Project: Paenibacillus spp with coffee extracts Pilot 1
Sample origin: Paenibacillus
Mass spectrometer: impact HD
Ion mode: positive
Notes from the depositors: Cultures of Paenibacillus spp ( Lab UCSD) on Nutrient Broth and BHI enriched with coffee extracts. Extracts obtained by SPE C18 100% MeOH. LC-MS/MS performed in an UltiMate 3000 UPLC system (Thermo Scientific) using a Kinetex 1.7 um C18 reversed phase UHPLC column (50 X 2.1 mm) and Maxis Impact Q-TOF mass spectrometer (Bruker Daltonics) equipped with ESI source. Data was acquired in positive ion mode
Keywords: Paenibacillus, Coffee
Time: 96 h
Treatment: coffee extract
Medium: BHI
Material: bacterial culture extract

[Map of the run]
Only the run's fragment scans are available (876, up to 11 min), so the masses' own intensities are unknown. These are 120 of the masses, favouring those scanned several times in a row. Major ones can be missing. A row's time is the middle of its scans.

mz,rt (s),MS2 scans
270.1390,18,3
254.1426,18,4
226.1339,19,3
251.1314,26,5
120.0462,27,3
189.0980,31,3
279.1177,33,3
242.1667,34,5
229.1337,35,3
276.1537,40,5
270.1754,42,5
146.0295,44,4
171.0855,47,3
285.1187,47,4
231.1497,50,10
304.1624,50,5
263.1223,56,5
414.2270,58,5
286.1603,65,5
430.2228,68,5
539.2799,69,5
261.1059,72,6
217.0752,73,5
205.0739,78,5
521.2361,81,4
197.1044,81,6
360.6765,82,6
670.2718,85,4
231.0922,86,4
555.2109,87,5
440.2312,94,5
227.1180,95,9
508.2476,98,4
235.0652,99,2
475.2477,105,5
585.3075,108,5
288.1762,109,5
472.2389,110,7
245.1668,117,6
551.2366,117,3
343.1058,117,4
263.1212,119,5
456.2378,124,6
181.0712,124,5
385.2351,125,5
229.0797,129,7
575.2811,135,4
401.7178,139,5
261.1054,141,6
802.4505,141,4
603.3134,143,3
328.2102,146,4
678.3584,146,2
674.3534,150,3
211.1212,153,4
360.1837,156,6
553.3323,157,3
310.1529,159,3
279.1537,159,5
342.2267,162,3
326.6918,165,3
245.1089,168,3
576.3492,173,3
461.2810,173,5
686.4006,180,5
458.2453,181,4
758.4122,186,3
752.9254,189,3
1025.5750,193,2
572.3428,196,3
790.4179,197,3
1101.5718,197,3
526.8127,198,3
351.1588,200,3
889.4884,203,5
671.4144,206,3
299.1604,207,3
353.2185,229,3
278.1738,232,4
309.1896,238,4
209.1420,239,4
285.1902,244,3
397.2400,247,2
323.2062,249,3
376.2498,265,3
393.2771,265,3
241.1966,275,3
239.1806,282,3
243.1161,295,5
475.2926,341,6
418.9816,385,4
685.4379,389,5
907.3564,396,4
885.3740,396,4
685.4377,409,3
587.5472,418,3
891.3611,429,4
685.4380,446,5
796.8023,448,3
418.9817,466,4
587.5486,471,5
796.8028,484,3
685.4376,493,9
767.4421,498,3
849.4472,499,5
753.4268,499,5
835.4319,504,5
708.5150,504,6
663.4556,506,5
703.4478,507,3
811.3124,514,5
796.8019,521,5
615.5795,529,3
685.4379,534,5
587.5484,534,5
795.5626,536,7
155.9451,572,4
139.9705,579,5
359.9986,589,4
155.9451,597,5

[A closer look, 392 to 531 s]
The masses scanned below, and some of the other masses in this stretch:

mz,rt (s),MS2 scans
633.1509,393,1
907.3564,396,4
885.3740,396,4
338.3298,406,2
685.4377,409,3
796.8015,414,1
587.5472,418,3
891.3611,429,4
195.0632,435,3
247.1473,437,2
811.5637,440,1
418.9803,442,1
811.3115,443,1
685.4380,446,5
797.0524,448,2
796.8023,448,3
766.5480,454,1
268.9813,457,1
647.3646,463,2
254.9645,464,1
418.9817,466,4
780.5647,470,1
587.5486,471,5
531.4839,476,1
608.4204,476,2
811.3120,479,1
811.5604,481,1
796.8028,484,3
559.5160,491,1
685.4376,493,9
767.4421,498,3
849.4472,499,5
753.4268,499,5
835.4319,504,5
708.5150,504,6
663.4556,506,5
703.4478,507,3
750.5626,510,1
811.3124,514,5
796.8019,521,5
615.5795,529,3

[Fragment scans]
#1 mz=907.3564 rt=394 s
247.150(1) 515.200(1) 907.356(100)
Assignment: Best ion formula, uncertain: C42H60NaO20+. A better scan would help confirm this.

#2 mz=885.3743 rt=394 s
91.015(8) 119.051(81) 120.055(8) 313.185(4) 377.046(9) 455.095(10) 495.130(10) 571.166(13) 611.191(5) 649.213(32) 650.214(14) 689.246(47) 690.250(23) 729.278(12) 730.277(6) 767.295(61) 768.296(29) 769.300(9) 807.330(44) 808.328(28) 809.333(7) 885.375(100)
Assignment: Best ion formula, uncertain: C42H61O20+. This ion alone may not settle the call.
Assigned peaks: 313.185: C13H29O8+; 455.095: C23H19O10+; 571.166: C25H31O15+; 649.213: C31H37O15+; 689.246: C27H45O20+; 729.278: C30H49O20+; 807.330: C36H55O20+ (loss of C6H6); 885.375: precursor

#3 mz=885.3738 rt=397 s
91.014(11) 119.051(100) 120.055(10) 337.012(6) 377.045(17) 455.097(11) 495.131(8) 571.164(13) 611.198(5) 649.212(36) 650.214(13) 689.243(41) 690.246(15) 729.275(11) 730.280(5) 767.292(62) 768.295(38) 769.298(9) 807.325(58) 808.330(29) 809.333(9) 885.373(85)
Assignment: Best ion formula, uncertain: C42H61O20+. This ion alone may not settle the call.
Assigned peaks: 455.097: C23H19O10+; 571.164: C25H31O15+; 611.198: C28H35O15+; 649.212: C31H37O15+; 767.292: C40H47O15+; 768.295: C40H48O15+•; 807.325: C36H55O20+ (loss of C6H6); 885.373: precursor

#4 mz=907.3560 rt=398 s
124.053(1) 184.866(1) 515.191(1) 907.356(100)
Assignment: Best ion formula, uncertain: C42H60NaO20+. A better scan would help confirm this.
Assigned peaks: 124.053: C7H8O2+•; 907.356: precursor

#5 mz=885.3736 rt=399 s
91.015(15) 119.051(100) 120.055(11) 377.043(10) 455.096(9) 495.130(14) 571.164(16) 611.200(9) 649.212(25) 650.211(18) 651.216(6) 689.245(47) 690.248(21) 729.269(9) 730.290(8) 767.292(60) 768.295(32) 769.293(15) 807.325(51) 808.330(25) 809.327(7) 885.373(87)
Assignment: Best ion formula, uncertain: C42H61O20+. This ion alone may not settle the call.

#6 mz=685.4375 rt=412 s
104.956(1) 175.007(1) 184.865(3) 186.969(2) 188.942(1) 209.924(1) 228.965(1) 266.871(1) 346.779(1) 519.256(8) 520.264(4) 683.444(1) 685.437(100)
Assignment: Best ion formula, uncertain: C42H63NaO4P+. This ion alone may not settle the call.

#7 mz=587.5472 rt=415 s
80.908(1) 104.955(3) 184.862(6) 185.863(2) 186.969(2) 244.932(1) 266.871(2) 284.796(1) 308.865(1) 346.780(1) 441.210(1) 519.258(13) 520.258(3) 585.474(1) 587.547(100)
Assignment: Reads as inorganic or metal-containing ion. A better scan would help confirm this.

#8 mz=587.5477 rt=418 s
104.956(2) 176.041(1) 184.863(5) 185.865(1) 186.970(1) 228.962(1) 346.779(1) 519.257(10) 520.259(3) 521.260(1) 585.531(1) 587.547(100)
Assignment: Reads as inorganic or metal-containing ion. A better scan would help confirm this.

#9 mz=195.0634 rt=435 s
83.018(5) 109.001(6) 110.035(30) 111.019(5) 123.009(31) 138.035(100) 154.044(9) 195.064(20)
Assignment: Low-mass fragments fit 110.035 C4H4N3O+. No confident formula. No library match.

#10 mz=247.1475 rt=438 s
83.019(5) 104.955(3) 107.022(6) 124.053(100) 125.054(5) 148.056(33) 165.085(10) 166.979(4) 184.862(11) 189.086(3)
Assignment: Tentative formulas, best first: C11H23N2O2S+, score 0.25. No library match.

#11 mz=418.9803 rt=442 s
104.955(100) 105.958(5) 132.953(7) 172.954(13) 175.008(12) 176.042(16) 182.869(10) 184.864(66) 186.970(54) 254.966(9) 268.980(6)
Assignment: Reads as inorganic or metal-containing ion.

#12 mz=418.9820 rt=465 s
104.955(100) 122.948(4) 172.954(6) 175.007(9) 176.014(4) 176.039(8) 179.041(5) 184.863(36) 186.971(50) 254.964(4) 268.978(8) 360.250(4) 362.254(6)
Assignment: Reads as inorganic or metal-containing ion.

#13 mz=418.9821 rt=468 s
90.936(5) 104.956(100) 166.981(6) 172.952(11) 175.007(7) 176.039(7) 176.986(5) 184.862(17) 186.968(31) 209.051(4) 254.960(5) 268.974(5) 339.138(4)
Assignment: Reads as inorganic or metal-containing ion.

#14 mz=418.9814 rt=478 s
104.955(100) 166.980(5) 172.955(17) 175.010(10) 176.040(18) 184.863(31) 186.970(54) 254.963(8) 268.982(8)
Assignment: Reads as inorganic or metal-containing ion.

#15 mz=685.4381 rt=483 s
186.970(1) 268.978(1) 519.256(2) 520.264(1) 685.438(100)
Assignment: Best ion formula, uncertain: C42H63NaO4P+. This ion alone may not settle the call.

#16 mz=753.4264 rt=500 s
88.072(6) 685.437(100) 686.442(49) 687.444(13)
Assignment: Tentative formulas, best first: C40H67O9P2+, score 0.11. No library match.

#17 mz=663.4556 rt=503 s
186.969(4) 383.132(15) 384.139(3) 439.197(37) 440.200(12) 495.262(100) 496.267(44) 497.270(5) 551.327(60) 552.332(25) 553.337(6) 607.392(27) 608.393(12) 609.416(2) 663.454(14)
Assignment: Best ion formula, uncertain: C42H64O4P+. The call may need more than this one scan.

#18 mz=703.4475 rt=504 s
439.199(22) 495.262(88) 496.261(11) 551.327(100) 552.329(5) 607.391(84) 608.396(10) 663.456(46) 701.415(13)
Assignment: Best ion formula, uncertain: C42H65NaO5P+.
Assigned peaks: 439.199: C24H33NaO4P+; 495.262: C28H41NaO4P+; 663.456: C42H64O4P+ (loss of HNaO)

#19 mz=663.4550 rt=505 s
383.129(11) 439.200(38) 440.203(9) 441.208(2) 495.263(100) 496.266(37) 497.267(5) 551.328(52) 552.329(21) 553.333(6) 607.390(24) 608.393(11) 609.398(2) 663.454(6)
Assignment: Best ion formula, uncertain: C42H64O4P+. The call may need more than this one scan.

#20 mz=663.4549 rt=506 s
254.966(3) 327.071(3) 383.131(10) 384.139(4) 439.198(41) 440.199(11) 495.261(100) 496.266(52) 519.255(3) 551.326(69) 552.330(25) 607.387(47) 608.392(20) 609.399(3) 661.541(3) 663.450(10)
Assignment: Best ion formula, uncertain: C42H64O4P+. The call may need more than this one scan. Some main peaks are unassigned, so the spectrum may be mixed.

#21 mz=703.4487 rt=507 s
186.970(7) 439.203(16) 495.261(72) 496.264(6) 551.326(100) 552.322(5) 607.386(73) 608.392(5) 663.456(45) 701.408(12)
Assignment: Best ion formula, uncertain: C42H65NaO5P+.
Assigned peaks: 495.261: C28H41NaO4P+; 607.386: C36H57NaO4P+ (loss of C6H8O); 663.456: C42H64O4P+ (loss of HNaO)

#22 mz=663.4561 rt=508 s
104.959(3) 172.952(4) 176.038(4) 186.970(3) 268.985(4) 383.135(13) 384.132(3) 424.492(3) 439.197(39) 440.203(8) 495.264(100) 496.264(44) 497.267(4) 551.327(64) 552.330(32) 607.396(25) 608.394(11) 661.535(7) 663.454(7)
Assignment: Best ion formula, uncertain: C42H64O4P+. The call may need more than this one scan.

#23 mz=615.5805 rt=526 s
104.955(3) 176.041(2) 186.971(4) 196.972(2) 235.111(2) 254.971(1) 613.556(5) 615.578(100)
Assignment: Reads as inorganic or metal-containing ion.

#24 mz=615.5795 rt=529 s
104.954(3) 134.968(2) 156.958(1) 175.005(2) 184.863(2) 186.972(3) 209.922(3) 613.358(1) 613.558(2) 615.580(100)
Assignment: Reads as inorganic or metal-containing ion.

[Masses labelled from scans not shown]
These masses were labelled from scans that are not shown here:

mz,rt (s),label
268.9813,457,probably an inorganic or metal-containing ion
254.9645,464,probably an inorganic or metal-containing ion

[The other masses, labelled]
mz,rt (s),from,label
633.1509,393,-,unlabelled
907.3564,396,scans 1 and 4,tentatively C42H60NaO20+
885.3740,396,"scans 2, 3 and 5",tentatively C42H61O20+
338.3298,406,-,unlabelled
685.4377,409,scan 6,tentatively C42H63NaO4P+
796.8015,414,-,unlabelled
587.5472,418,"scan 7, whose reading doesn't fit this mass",unlabelled
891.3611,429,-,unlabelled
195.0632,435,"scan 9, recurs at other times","unlabelled (perhaps background, or a peak's tail)"
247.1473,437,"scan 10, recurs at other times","unlabelled (perhaps background, or a peak's tail)"
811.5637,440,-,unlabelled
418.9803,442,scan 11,probably an inorganic or metal-containing ion
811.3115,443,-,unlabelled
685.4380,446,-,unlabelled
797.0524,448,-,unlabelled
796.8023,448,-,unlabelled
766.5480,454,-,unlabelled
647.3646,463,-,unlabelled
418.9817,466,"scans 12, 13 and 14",probably an inorganic or metal-containing ion
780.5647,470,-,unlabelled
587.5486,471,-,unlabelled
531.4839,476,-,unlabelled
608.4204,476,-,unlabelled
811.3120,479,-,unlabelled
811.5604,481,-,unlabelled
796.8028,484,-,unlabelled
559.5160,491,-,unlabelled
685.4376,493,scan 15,tentatively C42H63NaO4P+
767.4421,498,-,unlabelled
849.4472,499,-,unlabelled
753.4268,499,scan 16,unlabelled
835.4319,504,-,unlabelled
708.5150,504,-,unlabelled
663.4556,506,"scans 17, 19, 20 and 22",tentatively C42H64O4P+
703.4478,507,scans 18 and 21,tentatively C42H65NaO5P+
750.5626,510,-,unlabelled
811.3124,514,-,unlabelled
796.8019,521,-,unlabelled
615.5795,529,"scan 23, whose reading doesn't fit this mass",unlabelled